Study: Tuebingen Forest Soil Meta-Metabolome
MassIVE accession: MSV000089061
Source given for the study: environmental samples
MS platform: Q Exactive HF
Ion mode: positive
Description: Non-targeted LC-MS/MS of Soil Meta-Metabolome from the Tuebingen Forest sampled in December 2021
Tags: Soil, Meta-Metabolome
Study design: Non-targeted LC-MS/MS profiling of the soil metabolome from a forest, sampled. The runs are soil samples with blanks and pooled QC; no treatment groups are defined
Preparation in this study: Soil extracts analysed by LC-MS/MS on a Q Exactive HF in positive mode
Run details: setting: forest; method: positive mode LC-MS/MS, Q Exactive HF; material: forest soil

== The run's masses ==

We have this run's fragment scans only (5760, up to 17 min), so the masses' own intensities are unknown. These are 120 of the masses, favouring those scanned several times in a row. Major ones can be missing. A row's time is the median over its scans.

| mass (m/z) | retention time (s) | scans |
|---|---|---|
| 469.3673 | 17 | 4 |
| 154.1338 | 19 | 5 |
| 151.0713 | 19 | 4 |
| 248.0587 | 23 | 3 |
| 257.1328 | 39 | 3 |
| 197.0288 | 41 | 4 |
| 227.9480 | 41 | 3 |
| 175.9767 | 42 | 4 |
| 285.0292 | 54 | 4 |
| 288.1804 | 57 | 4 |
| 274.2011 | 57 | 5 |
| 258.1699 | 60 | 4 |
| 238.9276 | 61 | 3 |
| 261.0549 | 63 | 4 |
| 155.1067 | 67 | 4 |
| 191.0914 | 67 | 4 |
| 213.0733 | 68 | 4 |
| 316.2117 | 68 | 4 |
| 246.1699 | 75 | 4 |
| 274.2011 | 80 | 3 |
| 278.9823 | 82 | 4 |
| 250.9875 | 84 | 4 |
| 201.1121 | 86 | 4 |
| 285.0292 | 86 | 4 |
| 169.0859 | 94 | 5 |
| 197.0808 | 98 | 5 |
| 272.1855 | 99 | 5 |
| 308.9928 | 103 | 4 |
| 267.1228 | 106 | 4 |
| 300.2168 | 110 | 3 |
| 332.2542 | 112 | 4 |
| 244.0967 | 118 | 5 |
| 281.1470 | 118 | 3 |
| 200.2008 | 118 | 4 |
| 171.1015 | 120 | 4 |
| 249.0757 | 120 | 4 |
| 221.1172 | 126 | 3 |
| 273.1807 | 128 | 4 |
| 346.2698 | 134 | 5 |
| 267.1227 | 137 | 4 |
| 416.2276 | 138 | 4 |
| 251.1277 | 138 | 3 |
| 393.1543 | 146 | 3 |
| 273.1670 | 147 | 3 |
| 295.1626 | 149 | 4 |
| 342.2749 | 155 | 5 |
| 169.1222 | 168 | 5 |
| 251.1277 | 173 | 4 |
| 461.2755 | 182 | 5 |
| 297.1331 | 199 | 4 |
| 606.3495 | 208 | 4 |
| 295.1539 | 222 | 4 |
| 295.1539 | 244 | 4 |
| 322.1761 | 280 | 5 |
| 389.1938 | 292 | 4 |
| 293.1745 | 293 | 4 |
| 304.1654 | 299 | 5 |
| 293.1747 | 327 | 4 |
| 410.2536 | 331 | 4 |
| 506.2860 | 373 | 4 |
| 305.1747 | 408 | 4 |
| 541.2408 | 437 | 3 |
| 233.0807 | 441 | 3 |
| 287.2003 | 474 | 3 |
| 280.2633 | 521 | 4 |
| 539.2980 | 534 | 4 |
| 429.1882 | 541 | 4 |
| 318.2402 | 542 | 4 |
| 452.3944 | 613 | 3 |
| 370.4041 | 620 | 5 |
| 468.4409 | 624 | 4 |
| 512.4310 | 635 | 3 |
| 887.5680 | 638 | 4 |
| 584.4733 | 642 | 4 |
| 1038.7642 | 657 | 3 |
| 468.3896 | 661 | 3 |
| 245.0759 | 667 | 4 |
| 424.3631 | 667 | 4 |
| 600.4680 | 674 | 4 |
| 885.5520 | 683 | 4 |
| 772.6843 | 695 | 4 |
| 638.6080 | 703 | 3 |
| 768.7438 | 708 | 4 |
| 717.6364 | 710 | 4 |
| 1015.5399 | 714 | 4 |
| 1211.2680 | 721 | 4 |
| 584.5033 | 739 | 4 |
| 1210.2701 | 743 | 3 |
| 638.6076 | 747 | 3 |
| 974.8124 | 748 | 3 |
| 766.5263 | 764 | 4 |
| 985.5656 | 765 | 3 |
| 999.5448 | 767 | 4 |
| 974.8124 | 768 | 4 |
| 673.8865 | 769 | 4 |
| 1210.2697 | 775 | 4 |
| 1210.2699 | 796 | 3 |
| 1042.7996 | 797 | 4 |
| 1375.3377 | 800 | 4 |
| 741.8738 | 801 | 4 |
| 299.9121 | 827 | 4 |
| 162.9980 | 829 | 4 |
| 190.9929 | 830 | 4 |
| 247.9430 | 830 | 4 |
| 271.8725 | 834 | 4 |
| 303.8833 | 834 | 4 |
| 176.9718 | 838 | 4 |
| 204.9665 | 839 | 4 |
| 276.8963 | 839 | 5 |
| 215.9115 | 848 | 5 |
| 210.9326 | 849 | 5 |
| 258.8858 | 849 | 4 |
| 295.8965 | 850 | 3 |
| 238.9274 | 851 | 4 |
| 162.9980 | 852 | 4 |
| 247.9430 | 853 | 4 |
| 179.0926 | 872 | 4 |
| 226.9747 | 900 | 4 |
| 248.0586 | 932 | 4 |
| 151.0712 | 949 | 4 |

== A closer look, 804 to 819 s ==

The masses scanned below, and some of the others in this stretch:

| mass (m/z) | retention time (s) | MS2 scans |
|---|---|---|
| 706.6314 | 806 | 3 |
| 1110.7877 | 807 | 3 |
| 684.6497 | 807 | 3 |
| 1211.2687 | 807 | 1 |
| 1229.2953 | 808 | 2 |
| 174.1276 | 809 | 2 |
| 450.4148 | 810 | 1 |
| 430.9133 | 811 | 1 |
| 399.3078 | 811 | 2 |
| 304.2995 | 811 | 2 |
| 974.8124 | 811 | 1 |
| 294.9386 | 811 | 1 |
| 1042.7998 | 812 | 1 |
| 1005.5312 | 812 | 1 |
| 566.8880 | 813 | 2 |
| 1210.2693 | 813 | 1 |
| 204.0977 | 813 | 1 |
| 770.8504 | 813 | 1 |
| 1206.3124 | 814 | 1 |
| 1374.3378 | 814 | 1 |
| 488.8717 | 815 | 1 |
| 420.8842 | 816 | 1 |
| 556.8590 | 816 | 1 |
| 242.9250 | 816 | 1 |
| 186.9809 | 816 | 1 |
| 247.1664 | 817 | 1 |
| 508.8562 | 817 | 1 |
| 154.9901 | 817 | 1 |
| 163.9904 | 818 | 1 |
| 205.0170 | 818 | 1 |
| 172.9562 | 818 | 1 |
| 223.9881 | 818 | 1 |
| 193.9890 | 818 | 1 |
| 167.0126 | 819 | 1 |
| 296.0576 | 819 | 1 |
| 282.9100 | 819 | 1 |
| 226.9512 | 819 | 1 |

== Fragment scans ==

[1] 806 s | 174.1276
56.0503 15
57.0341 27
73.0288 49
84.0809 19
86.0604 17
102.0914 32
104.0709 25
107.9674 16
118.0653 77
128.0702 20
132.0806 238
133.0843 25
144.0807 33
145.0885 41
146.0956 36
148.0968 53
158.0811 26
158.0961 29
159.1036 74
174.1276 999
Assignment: Likely formula C12H15N ([M+H]+, ion C12H16N+). This scan alone may not settle the call. Confidence 0.87.
Peak formulas, by exact mass:
m/z 174.1276 C12H16N+ (precursor)
m/z 159.1036 C11H13N+•
m/z 158.0961 C11H12N+ loss of CH4
m/z 144.0807 C10H10N+ loss of C2H6
m/z 132.0806 C9H10N+ loss of C3H6
m/z 118.0653 C8H8N+ loss of C4H8
m/z 84.0809 C5H10N+ loss of C7H6
m/z 56.0503 C3H6N+
Possible structures for C12H15N [M+H]+ (probability):
2,2,4-Trimethyl-1,2-dihydroquinoline, CC1=CC(C)(C)Nc2ccccc21 39%
something else 61%

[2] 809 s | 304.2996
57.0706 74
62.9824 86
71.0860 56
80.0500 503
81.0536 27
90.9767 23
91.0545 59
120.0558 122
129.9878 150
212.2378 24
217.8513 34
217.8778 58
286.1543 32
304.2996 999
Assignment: Likely Cetylpyridinium, CCCCCCCCCCCCCCCC[n+]1ccccc1 or a close isomer (C21H38N, [M]+). Confidence 0.90.
Peak formulas, by exact mass:
m/z 304.2996 C21H38N+ (precursor)
m/z 212.2378 C14H30N+ loss of C7H8
m/z 91.0545 C7H7+
m/z 80.0500 C5H6N+
m/z 71.0860 C5H11+
m/z 57.0706 C4H9+

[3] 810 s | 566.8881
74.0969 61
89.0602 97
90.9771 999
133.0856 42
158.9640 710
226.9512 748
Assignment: Likely salt cluster ion. Confidence 0.80.

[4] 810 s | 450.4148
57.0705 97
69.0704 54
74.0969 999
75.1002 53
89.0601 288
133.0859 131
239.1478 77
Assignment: Best ion formula, uncertain: C25H56NO5+. Confidence 0.66.
Peak formulas, by exact mass:
m/z 69.0704 C5H9+
m/z 57.0705 C4H9+

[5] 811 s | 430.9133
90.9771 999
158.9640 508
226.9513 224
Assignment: Likely salt cluster ion. Confidence 0.84.

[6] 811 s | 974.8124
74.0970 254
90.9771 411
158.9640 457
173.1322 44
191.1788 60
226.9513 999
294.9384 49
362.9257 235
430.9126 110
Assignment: Likely salt cluster ion. This scan alone may not settle the call. Confidence 0.86.

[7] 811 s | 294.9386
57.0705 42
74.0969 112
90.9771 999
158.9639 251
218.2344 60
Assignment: Likely salt cluster ion. Confidence 0.80.

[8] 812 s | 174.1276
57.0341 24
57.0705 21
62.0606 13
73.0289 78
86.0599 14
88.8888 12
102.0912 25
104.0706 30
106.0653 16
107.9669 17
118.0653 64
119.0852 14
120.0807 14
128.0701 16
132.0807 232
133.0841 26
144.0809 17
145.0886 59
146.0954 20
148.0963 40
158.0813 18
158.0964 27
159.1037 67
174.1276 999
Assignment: Likely formula C12H15N ([M+H]+, ion C12H16N+). This scan alone may not settle the call. Confidence 0.85.
Peak formulas, by exact mass:
m/z 174.1276 C12H16N+ (precursor)
m/z 159.1037 C11H13N+•
m/z 158.0964 C11H12N+ loss of CH4
m/z 144.0809 C10H10N+ loss of C2H6
m/z 132.0807 C9H10N+ loss of C3H6
m/z 120.0807 C8H10N+ loss of C4H6
m/z 119.0852 C9H11+ loss of C3H5N
m/z 118.0653 C8H8N+ loss of C4H8
m/z 106.0653 C7H8N+ loss of C5H8
m/z 57.0705 C4H9+
Possible structures for C12H15N [M+H]+ (probability):
2,2,4-Trimethyl-1,2-dihydroquinoline, CC1=CC(C)(C)Nc2ccccc21 35%
something else 65%

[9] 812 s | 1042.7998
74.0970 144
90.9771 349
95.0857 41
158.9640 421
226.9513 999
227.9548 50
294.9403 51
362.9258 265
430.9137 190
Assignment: Likely salt cluster ion. Confidence 0.90.

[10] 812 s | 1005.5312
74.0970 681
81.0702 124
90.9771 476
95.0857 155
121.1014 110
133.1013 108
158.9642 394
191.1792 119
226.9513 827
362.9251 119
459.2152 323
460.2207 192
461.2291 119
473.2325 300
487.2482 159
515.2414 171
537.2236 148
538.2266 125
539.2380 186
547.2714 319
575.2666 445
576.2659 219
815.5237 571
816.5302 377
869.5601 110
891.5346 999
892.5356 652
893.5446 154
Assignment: By mass alone: 95.0857 C7H11+, 81.0702 C6H9+, 74.0970 C4H12N+.

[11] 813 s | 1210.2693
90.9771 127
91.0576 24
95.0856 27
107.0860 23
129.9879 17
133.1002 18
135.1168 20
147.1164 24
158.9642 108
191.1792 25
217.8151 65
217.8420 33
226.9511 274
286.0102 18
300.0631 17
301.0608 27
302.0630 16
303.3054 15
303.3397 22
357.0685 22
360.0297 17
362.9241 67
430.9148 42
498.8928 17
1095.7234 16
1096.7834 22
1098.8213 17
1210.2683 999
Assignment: By mass alone: 135.1168 C10H15+, 107.0860 C8H11+, 95.0856 C7H11+.

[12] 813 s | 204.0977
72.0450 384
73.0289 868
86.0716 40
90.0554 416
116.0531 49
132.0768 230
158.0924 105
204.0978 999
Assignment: Best ion formula, uncertain: C7H14N3O4+. Confidence 0.82.
Peak formulas, by exact mass:
m/z 204.0978 C7H14N3O4+ (precursor)
m/z 158.0924 C6H12N3O2+ loss of CH2O2
m/z 132.0768 C4H10N3O2+ loss of C3H4O2
m/z 90.0554 C3H8NO2+
m/z 86.0716 C3H8N3+
m/z 73.0289 C3H5O2+
m/z 72.0450 C3H6NO+

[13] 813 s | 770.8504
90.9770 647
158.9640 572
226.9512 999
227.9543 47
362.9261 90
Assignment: Likely salt cluster ion. This scan alone may not settle the call. Confidence 0.87.

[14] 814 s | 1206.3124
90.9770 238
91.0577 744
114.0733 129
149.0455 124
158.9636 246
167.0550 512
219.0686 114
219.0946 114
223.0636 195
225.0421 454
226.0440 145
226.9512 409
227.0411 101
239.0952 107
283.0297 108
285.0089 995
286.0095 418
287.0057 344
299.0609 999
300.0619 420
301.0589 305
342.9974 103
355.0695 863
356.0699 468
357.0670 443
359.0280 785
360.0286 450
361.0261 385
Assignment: Likely siloxane background ion. Confidence 0.95.

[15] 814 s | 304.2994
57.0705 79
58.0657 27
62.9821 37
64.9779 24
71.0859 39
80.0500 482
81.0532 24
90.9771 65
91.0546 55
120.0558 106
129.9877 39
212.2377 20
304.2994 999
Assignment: [M]+ of C21H38N; a weak lead is Cetylpyridinium, CCCCCCCCCCCCCCCC[n+]1ccccc1 or something close to it. Confidence 0.63.
Peak formulas, by exact mass:
m/z 304.2994 C21H38N+ (precursor)
m/z 212.2377 C14H30N+ loss of C7H8
m/z 91.0546 C7H7+
m/z 80.0500 C5H6N+
m/z 71.0859 C5H11+
m/z 58.0657 C3H8N+
m/z 57.0705 C4H9+

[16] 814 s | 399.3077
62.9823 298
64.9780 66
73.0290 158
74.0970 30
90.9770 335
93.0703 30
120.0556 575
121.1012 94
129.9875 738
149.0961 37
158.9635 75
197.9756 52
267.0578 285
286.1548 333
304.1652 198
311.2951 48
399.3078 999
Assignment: By mass alone: 120.0556 C6H6N3+, 73.0290 C3H5O2+.

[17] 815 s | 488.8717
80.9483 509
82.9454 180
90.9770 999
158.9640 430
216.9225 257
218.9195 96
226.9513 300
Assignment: Likely inorganic or metal-containing ion. Confidence 0.80.

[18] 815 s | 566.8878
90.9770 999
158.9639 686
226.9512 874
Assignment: Likely salt cluster ion. Confidence 0.80.

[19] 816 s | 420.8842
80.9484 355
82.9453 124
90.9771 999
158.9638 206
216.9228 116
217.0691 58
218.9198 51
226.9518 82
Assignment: Likely inorganic or metal-containing ion. Confidence 0.80.

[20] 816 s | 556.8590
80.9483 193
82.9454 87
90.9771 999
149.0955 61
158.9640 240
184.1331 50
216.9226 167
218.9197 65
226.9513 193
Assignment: Likely inorganic or metal-containing ion. Confidence 0.80.

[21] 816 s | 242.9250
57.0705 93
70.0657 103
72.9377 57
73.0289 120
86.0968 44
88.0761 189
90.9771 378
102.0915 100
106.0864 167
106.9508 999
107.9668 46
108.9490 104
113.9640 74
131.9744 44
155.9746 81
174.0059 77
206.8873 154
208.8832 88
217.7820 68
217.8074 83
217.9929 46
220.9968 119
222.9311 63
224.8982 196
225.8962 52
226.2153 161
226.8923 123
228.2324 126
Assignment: Not annotated.

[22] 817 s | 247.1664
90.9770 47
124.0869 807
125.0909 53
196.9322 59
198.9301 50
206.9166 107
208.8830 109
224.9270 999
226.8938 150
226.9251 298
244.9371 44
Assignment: Best ion formula, uncertain: C12H19N6+. The call may need more than this one scan. Some main peaks are unassigned, so the spectrum may be mixed.

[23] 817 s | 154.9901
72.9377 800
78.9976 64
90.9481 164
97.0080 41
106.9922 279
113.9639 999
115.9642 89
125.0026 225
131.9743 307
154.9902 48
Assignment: Probably not a sample metabolite as such: iron adduct ion, FeC4H7N2O+. Confidence 0.90.

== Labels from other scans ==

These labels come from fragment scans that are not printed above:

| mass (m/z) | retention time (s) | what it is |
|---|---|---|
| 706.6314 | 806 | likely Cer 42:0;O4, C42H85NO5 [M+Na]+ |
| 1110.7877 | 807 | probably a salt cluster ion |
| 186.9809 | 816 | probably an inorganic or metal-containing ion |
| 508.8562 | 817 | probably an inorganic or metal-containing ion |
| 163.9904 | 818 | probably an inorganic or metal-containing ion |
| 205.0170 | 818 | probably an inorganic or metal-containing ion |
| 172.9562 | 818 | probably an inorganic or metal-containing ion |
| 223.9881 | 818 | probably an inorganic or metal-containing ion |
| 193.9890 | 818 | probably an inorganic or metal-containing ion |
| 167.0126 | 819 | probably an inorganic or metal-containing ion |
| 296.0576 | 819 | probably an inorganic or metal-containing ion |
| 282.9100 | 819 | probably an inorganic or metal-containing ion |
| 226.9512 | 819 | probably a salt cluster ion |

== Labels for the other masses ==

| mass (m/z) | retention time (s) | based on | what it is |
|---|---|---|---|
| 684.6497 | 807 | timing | probably [M+H]+ of the molecule that gives 706.6314 (likely Cer 42:0;O4) |
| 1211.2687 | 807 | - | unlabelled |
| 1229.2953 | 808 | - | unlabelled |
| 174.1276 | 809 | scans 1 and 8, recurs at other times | probably C12H15N [M+H]+ (perhaps background, or a peak's tail) |
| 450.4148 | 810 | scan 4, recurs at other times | tentatively C25H56NO5+ (perhaps background, or a peak's tail) |
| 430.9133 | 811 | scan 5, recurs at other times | probably a salt cluster ion (perhaps background, or a peak's tail) |
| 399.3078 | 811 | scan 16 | unlabelled |
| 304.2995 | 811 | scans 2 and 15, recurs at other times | likely Cetylpyridinium or an isomer, C21H38N [M]+, usually a lab contaminant (perhaps background, or a peak's tail) |
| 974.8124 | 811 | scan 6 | probably a salt cluster ion |
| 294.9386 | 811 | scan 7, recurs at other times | probably a salt cluster ion (perhaps background, or a peak's tail) |
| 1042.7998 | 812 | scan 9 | probably a salt cluster ion |
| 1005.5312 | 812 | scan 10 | unlabelled |
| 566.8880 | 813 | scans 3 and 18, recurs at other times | probably a salt cluster ion (perhaps background, or a peak's tail) |
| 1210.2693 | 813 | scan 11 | unlabelled |
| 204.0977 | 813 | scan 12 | tentatively C7H14N3O4+ |
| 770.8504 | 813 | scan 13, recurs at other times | probably a salt cluster ion (perhaps background, or a peak's tail) |
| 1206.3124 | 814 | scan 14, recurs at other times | probably a siloxane background ion (perhaps background, or a peak's tail) |
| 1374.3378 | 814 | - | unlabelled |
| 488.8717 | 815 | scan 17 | probably an inorganic or metal-containing ion |
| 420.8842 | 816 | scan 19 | probably an inorganic or metal-containing ion |
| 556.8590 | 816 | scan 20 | probably an inorganic or metal-containing ion |
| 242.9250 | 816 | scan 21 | unlabelled |
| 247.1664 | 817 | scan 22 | tentatively C12H19N6+ (the spectrum may be mixed) |
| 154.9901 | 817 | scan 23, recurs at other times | probably an iron adduct ion (perhaps background, or a peak's tail) |

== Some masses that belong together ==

- At 806 s, 2 masses probably come from one molecule, likely Cer 42:0;O4 (C42H85NO5): 706.6314 [M+Na]+ and 684.6497 [M+H]+.